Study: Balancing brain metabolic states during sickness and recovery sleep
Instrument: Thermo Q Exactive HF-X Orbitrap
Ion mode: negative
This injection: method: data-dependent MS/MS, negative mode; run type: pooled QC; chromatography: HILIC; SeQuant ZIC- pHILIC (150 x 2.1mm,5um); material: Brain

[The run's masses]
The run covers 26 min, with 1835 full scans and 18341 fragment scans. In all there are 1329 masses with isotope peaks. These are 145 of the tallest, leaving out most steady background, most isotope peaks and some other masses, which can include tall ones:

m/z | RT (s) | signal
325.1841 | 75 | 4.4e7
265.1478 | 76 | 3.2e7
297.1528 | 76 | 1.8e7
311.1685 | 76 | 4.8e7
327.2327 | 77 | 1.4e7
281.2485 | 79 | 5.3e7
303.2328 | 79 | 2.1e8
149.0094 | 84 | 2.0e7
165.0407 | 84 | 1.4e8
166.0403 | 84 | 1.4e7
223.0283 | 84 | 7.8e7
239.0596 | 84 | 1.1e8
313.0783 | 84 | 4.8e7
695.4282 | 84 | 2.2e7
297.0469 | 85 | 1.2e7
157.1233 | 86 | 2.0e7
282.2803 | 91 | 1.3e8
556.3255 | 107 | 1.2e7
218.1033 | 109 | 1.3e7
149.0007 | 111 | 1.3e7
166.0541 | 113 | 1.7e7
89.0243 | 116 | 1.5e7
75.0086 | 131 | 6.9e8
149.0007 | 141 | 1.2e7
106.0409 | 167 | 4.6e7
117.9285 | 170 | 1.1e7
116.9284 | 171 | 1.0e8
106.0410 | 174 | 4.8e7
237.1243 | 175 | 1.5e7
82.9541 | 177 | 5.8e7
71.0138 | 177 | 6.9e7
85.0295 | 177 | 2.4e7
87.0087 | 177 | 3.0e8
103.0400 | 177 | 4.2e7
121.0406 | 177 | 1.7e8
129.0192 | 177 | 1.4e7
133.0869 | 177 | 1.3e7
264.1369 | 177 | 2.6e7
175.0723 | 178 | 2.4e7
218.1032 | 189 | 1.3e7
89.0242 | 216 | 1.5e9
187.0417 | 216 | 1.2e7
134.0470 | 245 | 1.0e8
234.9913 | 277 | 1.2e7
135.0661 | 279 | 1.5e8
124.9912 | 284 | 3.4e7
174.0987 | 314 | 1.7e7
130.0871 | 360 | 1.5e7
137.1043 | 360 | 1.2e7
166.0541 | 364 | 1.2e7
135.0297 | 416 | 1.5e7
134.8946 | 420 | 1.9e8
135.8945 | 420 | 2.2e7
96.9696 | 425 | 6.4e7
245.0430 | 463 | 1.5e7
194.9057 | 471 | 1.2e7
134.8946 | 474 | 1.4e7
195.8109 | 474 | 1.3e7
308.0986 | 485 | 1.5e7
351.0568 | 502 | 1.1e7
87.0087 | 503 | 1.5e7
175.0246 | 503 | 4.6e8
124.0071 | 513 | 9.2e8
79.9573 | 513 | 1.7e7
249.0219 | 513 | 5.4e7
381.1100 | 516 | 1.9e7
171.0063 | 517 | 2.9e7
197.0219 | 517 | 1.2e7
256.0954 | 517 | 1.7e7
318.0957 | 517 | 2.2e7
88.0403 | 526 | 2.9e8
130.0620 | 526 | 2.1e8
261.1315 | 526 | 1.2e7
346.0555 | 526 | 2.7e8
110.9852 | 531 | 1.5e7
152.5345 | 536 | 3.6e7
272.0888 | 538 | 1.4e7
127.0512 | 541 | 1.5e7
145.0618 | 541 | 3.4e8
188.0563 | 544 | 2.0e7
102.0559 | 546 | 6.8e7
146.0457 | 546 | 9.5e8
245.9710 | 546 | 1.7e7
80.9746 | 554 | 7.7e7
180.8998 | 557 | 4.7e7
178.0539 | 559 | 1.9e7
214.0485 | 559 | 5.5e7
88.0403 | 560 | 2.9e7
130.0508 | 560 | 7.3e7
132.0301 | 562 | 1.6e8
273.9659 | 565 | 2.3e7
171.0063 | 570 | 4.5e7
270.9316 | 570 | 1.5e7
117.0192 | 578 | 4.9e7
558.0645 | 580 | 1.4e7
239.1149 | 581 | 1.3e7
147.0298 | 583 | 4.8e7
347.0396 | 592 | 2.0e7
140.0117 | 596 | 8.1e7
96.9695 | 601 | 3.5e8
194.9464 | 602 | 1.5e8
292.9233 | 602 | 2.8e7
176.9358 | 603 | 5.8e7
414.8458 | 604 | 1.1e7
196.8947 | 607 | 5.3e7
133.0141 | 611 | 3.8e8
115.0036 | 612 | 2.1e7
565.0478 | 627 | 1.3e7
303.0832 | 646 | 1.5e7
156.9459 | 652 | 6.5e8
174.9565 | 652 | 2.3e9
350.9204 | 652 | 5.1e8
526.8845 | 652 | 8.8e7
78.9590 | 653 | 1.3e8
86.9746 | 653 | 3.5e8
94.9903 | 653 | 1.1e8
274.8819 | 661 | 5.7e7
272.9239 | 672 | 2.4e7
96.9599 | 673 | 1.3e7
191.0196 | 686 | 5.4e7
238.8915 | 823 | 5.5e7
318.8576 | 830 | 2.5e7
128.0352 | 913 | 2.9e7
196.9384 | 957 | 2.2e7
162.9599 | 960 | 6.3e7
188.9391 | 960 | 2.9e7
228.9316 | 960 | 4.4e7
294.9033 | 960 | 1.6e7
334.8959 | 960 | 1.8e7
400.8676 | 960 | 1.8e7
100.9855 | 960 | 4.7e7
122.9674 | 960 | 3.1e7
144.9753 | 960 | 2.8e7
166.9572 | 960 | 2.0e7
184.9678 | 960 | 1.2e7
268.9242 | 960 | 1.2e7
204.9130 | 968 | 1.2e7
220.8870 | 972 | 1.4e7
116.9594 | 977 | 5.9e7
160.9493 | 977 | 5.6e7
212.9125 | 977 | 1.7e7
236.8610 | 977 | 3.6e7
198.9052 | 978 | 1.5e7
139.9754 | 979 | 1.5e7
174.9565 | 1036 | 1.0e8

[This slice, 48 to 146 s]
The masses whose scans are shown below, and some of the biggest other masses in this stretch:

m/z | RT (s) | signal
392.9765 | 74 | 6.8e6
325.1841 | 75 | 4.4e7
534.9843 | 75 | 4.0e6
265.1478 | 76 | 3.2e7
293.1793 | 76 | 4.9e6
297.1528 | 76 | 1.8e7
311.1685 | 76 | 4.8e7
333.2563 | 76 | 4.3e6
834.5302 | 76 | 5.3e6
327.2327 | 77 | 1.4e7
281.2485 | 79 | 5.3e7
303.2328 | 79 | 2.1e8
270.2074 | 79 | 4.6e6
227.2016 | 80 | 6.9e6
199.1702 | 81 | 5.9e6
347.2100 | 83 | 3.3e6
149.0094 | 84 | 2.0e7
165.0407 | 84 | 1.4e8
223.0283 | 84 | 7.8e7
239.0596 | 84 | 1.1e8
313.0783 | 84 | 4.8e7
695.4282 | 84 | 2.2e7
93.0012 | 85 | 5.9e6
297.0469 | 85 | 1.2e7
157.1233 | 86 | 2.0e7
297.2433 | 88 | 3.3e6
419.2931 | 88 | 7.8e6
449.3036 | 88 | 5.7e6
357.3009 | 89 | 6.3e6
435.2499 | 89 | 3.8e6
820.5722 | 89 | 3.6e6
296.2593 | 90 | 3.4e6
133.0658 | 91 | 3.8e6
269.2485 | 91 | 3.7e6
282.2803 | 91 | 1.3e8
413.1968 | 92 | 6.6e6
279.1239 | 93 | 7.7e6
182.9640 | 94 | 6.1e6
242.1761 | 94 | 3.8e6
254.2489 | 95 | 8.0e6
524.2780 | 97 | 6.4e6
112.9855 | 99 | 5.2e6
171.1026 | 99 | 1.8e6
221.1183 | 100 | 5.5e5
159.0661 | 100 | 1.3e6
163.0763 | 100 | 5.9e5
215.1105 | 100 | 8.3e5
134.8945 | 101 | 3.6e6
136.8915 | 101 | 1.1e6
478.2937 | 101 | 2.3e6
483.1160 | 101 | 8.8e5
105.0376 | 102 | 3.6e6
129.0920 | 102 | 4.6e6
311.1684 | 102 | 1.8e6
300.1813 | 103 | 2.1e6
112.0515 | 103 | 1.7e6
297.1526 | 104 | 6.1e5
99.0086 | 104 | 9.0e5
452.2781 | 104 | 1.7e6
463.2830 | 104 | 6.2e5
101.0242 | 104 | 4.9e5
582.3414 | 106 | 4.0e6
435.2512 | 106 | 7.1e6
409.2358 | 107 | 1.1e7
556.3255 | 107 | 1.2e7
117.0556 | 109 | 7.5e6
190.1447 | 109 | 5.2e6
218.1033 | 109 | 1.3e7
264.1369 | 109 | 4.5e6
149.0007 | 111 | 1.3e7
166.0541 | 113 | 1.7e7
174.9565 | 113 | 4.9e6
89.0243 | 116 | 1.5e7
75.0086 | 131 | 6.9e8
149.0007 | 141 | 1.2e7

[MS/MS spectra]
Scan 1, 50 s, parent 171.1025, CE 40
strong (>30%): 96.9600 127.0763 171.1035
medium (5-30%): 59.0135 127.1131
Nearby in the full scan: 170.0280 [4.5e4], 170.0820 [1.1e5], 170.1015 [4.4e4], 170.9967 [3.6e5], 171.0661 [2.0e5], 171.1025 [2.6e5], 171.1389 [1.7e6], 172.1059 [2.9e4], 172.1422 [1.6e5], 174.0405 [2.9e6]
Best ion formula, uncertain: C9H15O3-. The spectrum may be mixed.

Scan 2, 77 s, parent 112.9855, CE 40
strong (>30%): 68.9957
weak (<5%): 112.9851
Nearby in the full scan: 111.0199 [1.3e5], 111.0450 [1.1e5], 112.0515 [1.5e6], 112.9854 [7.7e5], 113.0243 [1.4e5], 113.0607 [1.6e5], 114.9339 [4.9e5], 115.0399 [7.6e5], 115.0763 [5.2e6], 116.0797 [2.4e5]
[M-H]- of C2HF3O2; best candidate, uncertain: Trifluoroacetic acid, O=C(O)C(F)(F)F. Class: Carboxylic acids and derivatives.
Candidates for C2HF3O2 [M-H]-, with the chance of each: Trifluoroacetic acid, O=C(O)C(F)(F)F (0.61) | 2,2-difluoro-2-hydroxyacetyl fluoride, O=C(F)C(O)(F)F (0.10) | 3,3,4-trifluorodioxetane, FC1OOC1(F)F (0.04) | something else (0.25)
Peak formulas, by exact mass: 68.9957 = CF3- loss of CO2 | 112.9851 = C2F3O2- (precursor)

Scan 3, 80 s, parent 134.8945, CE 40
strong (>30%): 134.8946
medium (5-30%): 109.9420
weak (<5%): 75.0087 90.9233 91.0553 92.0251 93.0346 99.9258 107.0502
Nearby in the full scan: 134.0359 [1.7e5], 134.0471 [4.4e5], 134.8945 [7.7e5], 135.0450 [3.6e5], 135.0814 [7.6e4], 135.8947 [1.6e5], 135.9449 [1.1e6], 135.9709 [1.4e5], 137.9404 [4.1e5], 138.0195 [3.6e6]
Formula: undetermined. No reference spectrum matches.

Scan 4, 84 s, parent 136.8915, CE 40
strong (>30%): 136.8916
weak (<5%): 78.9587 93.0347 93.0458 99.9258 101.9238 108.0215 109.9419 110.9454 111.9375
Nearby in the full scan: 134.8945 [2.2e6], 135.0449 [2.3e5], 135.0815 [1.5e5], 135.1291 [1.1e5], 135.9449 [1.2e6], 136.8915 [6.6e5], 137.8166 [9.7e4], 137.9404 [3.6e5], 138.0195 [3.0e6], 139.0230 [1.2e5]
Formula: undetermined. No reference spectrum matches.

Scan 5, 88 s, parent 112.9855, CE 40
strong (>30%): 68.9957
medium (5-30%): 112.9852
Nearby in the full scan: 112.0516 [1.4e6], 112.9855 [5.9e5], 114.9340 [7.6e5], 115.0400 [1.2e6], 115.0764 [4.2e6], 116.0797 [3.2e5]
[M-H]- of C2HF3O2, probably Trifluoroacetic acid, O=C(O)C(F)(F)F. Class: Carboxylic acids and derivatives.
Candidates for C2HF3O2 [M-H]-, with the chance of each: Trifluoroacetic acid, O=C(O)C(F)(F)F (0.82) | something else (0.18)
Peak formulas, by exact mass: 68.9957 = CF3- loss of CO2 | 112.9852 = C2F3O2- (precursor)

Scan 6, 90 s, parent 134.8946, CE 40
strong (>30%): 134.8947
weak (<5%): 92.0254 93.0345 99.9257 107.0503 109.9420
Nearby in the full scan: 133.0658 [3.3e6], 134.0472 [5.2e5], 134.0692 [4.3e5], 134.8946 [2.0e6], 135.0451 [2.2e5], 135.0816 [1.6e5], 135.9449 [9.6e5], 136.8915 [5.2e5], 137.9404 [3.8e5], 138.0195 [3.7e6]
Formula: undetermined. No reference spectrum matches.

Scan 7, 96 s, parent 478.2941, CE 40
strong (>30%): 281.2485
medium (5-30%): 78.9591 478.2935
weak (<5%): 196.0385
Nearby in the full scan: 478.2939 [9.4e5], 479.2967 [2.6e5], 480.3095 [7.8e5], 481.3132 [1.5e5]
Fragments are those of a lysophosphatidylethanolamine. Mass fits LPE 18:1, C23H46NO7P, as [M-H]-. Double-bond position and branching are not determined.
Peak formulas, by exact mass: 78.9591 = O3P- | 196.0385 = C5H11NO5P- | 281.2485 = C18H33O2- loss of C5H12NO5P | 478.2935 = C23H45NO7P- (precursor)

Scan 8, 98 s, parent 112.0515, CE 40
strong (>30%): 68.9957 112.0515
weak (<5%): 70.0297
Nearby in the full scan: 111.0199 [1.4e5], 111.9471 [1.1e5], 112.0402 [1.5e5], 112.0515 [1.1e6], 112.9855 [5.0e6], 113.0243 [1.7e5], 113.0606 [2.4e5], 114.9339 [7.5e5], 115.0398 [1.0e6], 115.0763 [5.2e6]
The ion is C4H6N3O-.

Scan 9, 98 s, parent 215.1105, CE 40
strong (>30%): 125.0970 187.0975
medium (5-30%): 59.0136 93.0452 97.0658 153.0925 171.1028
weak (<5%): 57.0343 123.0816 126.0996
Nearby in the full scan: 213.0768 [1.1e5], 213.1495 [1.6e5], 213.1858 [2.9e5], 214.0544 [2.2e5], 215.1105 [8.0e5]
By mass alone: 125.0970 C8H13O-, 97.0658 C6H9O-, 59.0136 C2H3O2-. Formula: undetermined. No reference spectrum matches.

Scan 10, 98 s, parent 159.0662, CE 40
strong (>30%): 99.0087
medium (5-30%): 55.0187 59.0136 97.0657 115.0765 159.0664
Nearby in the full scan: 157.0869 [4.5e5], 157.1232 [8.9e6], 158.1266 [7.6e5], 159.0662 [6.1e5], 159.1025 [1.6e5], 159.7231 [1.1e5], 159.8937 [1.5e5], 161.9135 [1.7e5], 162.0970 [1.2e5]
The ion is C7H11O4-.
Peak formulas, by exact mass: 55.0187 = C3H3O- loss of C4H8O3 | 59.0136 = C2H3O2- loss of C5H8O2 | 97.0657 = C6H9O- loss of CH2O3 | 99.0087 = C4H3O3- loss of C3H8O | 115.0765 = C6H11O2- loss of CO2 | 159.0664 = C7H11O4- (precursor)

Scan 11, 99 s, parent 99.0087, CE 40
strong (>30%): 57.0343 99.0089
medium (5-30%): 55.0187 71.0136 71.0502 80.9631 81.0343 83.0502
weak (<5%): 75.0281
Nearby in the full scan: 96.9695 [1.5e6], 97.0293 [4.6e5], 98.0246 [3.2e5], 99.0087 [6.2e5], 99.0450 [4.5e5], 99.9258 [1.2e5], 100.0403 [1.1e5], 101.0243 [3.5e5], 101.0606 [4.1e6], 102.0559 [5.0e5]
Likely formula C4H4O3 ([M-H]-, ion C4H3O3-).

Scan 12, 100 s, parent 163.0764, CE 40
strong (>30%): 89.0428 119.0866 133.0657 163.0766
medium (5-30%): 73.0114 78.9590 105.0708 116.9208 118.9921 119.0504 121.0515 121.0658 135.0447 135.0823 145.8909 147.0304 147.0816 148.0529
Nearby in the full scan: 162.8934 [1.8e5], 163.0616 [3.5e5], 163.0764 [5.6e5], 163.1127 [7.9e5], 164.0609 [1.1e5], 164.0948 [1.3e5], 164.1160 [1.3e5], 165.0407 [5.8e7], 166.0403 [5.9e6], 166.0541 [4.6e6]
The ion is C10H11O2-.
Peak formulas, by exact mass: 105.0708 = C8H9- loss of C2H2O2 | 119.0504 = C8H7O- loss of C2H4O | 119.0866 = C9H11- loss of CO2 | 121.0658 = C8H9O- loss of C2H2O | 133.0657 = C9H9O- loss of CH2O | 135.0447 = C8H7O2- loss of C2H4 | 135.0823 = C9H11O- loss of CO | 148.0529 = C9H8O2-• | 163.0766 = C10H11O2- (precursor)

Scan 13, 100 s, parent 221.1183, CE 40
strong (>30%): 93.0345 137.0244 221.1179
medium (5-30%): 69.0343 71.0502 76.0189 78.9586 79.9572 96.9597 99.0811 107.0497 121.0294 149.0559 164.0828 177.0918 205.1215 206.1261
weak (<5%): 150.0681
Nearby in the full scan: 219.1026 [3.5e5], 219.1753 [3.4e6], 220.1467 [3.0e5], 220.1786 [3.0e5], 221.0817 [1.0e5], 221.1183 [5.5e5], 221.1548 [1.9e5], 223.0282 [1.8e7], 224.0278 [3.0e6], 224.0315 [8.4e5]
[M-H]- of C13H18O3; a weak lead is Hexyl salicylate, CCCCCCOC(=O)c1ccccc1O or something close to it. Class: Benzene and substituted derivatives.
Candidates for C13H18O3 [M-H]-, with the chance of each: Hexyl salicylate, CCCCCCOC(=O)c1ccccc1O (0.38) | something else (0.62)
Peak formulas, by exact mass: 69.0343 = C4H5O- loss of C9H12O2 | 71.0502 = C4H7O- loss of C9H10O2 | 93.0345 = C6H5O- loss of C7H12O2 | 99.0811 = C6H11O- loss of C7H6O2 | 107.0497 = C7H7O- loss of C6H10O2 | 121.0294 = C7H5O2- loss of C6H12O | 137.0244 = C7H5O3- loss of C6H12 | 177.0918 = C11H13O2- loss of C2H4O | 221.1179 = C13H17O3- (precursor)

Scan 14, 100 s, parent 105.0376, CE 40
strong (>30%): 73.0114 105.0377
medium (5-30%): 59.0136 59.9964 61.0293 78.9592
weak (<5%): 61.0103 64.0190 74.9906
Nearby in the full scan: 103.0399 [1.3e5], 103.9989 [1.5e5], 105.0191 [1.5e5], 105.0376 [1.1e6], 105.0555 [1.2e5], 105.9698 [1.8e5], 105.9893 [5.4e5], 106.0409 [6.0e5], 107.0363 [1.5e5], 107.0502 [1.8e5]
Precursor loses CH4O to 73.0114. Formula: undetermined. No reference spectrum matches.

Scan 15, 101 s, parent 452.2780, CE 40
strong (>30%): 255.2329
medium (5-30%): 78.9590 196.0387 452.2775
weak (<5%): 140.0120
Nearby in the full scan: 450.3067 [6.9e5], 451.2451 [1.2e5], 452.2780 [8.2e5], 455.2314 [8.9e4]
lysophosphatidylethanolamine; LPE 16:0; C21H44NO7P; [M-H]-.
Peak formulas, by exact mass: 78.9590 = O3P- | 140.0120 = C2H7NO4P- | 196.0387 = C5H11NO5P- | 255.2329 = C16H31O2- loss of C5H12NO5P | 452.2775 = C21H43NO7P- (precursor)

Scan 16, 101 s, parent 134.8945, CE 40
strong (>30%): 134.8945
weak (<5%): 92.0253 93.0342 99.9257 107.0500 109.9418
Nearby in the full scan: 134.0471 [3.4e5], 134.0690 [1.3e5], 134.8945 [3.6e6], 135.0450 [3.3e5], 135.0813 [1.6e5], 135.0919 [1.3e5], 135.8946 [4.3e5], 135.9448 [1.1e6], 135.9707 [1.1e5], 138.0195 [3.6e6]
Formula: undetermined. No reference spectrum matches.

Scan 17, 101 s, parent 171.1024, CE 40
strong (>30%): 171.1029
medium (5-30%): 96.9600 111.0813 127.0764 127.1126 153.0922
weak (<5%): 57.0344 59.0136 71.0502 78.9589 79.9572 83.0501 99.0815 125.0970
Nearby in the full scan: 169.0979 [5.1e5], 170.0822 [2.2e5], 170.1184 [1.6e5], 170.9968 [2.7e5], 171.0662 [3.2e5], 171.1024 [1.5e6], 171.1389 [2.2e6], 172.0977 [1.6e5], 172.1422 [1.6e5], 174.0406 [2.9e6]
The ion is C9H15O3-. May be an in-source fragment. The spectrum may be mixed.
Peak formulas, by exact mass: 57.0344 = C3H5O- loss of C6H10O2 | 59.0136 = C2H3O2- loss of C7H12O | 71.0502 = C4H7O- loss of C5H8O2 | 83.0501 = C5H7O- loss of C4H8O2 | 99.0815 = C6H11O- loss of C3H4O2 | 111.0813 = C7H11O- loss of C2H4O2 | 125.0970 = C8H13O- loss of CH2O2 | 127.0764 = C7H11O2- loss of C2H4O | 127.1126 = C8H15O- loss of CO2 | 153.0922 = C9H13O2- loss of H2O | 171.1029 = C9H15O3- (precursor)

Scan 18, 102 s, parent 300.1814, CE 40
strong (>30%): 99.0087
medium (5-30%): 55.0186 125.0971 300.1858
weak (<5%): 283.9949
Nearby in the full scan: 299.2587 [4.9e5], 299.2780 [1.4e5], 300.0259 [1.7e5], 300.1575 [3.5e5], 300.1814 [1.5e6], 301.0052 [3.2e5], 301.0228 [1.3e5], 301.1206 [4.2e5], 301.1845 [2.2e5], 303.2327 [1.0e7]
Likely formula C15H27NO5 ([M-H]-, ion C15H26NO5-).
Peak formulas, by exact mass: 55.0186 = C3H3O- | 99.0087 = C4H3O3- | 125.0971 = C8H13O- loss of C7H13NO4

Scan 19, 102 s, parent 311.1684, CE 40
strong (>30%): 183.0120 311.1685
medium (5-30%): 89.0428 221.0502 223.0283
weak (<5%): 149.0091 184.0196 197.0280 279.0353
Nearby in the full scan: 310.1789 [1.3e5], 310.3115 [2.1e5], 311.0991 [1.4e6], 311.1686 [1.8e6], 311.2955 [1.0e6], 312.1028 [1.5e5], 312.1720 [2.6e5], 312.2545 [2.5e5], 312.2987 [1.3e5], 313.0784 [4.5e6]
[M-H]- of C17H28O3S; a weak lead is 4-undecylbenzenesulfonic acid, CCCCCCCCCCCc1ccc(S(=O)(=O)O)cc1 or something close to it. Class: Benzene and substituted derivatives. The spectrum may be mixed.
Peak formulas, by exact mass: 89.0428 = C4H9S- | 183.0120 = C8H7O3S- loss of C9H20 | 197.0280 = C9H9O3S- loss of C8H18 | 311.1685 = C17H27O3S- (precursor)

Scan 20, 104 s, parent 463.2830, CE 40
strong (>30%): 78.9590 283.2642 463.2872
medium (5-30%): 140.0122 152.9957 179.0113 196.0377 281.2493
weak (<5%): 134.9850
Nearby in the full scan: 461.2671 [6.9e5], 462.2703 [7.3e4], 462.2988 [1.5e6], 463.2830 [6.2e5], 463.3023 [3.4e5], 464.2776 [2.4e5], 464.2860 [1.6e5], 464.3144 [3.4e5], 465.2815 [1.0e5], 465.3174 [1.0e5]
Likely formula C23H45O7P ([M-H]-, ion C23H44O7P-). Class: Glycerophospholipids.
Peak formulas, by exact mass: 78.9590 = O3P- | 134.9850 = C3H4O4P- | 152.9957 = C3H6O5P- | 179.0113 = C5H8O5P- | 281.2493 = C18H33O2- loss of C5H11O5P | 283.2642 = C18H35O2- loss of C5H9O5P | 463.2872 = C23H44O7P- (precursor)

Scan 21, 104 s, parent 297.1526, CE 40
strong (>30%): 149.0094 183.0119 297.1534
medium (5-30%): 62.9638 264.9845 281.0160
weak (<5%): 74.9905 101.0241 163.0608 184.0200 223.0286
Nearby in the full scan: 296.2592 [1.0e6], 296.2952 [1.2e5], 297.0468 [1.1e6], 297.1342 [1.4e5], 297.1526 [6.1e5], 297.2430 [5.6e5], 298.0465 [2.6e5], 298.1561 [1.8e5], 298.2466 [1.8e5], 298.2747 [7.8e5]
Likely formula C16H26O3S ([M-H]-, ion C16H25O3S-). The spectrum may be mixed.

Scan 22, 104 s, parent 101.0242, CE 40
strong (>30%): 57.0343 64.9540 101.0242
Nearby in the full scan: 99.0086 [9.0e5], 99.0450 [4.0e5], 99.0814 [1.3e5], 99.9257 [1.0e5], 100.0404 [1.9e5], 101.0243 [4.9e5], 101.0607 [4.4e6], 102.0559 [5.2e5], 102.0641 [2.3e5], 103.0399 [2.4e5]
The ion is C4H5O3-.
Peak formulas, by exact mass: 57.0343 = C3H5O- loss of CO2 | 101.0242 = C4H5O3- (precursor)

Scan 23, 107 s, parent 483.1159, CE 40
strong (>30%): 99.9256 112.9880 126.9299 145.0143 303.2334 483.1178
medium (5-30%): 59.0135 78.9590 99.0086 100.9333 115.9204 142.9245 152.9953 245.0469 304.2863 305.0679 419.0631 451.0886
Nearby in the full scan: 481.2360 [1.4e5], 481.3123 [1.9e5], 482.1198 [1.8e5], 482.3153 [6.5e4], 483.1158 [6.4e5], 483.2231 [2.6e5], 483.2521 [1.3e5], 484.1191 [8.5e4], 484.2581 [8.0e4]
Precursor loses CH4O to 451.0886. By mass alone: 145.0143 C5H5O5-, 99.0086 C4H3O3-, 59.0135 C2H3O2-. Formula: undetermined. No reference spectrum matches.

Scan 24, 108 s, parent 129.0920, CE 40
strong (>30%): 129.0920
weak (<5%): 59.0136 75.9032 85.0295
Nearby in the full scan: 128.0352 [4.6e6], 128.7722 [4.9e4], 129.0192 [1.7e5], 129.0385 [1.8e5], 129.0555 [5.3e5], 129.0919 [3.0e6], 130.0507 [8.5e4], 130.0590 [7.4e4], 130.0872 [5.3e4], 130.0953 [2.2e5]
Likely formula C7H14O2 ([M-H]-, ion C7H13O2-).
Peak formulas, by exact mass: 59.0136 = C2H3O2- loss of C5H10 | 85.0295 = C4H5O2- loss of C3H8 | 129.0920 = C7H13O2- (precursor)

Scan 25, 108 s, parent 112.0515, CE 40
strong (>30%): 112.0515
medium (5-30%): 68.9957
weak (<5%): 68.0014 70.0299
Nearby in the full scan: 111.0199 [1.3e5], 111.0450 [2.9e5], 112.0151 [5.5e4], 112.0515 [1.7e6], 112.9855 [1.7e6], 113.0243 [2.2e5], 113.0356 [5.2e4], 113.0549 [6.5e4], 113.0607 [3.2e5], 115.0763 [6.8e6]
The ion is C4H6N3O-.

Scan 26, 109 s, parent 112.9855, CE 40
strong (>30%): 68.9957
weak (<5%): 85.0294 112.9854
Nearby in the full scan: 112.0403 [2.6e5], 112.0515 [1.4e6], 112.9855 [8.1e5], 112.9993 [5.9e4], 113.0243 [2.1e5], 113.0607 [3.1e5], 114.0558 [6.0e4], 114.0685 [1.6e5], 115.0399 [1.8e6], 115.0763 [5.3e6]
[M-H]- of C2HF3O2; a weak lead is Trifluoroacetic acid, O=C(O)C(F)(F)F or something close to it. Class: Carboxylic acids and derivatives.
Candidates for C2HF3O2 [M-H]-, with the chance of each: Trifluoroacetic acid, O=C(O)C(F)(F)F (0.49) | something else (0.51)
Peak formulas, by exact mass: 68.9957 = CF3- loss of CO2 | 112.9854 = C2F3O2- (precursor)

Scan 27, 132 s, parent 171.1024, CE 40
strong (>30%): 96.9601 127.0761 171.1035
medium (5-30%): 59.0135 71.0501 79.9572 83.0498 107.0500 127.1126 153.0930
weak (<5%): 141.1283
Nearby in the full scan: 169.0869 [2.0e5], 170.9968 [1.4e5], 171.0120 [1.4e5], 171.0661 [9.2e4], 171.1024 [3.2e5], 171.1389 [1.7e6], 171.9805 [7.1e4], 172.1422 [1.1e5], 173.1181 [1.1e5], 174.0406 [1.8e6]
Best ion formula, uncertain: C9H15O3-. The spectrum may be mixed.
Peak formulas, by exact mass: 59.0135 = C2H3O2- loss of C7H12O | 71.0501 = C4H7O- loss of C5H8O2 | 83.0498 = C5H7O- loss of C4H8O2 | 107.0500 = C7H7O- | 127.0761 = C7H11O2- loss of C2H4O | 127.1126 = C8H15O- loss of CO2 | 171.1035 = C9H15O3- (precursor)

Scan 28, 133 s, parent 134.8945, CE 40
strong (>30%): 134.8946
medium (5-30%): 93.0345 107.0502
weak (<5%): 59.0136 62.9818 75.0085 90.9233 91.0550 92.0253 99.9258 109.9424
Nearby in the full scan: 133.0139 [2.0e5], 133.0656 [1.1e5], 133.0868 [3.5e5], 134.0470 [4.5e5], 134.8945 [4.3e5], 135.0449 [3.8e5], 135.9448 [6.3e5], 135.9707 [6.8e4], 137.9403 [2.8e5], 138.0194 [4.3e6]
Formula: undetermined. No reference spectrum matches.

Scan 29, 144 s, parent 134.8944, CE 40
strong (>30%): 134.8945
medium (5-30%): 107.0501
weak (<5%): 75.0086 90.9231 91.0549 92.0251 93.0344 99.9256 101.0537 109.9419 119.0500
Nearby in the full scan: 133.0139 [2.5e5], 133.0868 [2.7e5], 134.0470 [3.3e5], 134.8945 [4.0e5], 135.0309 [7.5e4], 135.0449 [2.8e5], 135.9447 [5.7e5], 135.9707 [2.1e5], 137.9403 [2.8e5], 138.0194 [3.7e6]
Formula: undetermined. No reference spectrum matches.

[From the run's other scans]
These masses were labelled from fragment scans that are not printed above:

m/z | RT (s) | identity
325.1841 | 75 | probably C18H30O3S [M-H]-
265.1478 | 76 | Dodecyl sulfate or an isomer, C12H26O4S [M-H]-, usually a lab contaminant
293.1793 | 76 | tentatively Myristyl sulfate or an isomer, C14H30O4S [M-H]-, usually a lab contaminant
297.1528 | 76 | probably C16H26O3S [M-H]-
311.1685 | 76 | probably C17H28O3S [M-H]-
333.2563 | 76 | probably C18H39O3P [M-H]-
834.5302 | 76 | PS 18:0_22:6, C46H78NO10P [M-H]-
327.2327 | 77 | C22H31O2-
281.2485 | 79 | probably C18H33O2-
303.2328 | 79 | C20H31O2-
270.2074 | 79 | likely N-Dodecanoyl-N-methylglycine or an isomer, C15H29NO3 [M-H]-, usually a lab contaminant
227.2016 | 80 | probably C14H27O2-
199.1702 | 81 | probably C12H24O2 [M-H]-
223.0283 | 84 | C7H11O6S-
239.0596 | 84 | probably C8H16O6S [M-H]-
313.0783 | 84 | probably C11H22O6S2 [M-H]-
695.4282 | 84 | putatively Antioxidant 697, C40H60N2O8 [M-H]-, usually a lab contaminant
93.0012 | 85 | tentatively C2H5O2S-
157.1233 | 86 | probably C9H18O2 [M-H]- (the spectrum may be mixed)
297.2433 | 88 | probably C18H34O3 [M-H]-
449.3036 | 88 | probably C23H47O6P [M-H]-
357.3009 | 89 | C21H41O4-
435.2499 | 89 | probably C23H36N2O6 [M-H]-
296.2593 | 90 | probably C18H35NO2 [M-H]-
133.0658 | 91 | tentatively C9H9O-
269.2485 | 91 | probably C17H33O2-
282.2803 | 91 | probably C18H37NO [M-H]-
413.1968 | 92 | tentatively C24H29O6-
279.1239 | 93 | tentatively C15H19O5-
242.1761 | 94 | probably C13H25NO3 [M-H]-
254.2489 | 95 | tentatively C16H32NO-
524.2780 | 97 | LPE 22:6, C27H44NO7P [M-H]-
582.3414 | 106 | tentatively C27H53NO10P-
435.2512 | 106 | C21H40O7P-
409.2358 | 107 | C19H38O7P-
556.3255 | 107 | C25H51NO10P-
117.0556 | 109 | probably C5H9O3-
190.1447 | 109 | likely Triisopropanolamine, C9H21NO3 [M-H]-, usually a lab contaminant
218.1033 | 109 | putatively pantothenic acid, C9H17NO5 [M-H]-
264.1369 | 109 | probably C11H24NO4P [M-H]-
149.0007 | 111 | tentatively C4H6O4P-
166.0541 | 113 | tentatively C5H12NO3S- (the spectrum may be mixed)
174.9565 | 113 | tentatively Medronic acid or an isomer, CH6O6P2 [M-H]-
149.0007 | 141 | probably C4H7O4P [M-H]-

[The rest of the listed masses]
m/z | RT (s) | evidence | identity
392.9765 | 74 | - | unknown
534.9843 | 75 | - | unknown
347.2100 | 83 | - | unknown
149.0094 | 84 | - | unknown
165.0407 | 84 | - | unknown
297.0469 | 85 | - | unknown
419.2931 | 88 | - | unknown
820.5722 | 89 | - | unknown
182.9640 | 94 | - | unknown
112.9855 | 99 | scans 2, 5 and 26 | likely Trifluoroacetic acid, C2HF3O2 [M-H]-, usually a lab contaminant
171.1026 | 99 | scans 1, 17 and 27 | tentatively C9H15O3- (the spectrum may be mixed)
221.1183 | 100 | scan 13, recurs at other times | tentatively Hexyl salicylate or an isomer, C13H18O3 [M-H]- (perhaps background, or a peak's tail)
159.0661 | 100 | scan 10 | C7H11O4-
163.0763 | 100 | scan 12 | C10H11O2-
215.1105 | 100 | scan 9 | unknown
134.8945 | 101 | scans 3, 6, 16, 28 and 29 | unknown
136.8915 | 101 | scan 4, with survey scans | probably an isotope peak of 134.8945
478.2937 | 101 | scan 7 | LPE 18:1, C23H46NO7P [M-H]-
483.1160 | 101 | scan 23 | unknown
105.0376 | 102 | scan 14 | unknown
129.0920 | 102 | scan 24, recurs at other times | probably C7H14O2 [M-H]- (perhaps background, or a peak's tail)
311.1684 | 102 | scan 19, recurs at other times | tentatively 4-undecylbenzenesulfonic acid or an isomer, C17H28O3S [M-H]- (the spectrum may be mixed), usually a lab contaminant (perhaps background, or a peak's tail)
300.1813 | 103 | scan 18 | probably C15H27NO5 [M-H]-
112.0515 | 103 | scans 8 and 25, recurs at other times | probably C4H6N3O- (perhaps background, or a peak's tail)
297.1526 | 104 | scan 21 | probably C16H26O3S [M-H]- (the spectrum may be mixed)
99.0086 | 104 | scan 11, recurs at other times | probably C4H4O3 [M-H]- (perhaps background, or a peak's tail)
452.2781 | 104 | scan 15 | LPE 16:0, C21H44NO7P [M-H]-
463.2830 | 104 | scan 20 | probably C23H45O7P [M-H]-
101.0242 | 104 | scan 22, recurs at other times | C4H5O3- (perhaps background, or a peak's tail)
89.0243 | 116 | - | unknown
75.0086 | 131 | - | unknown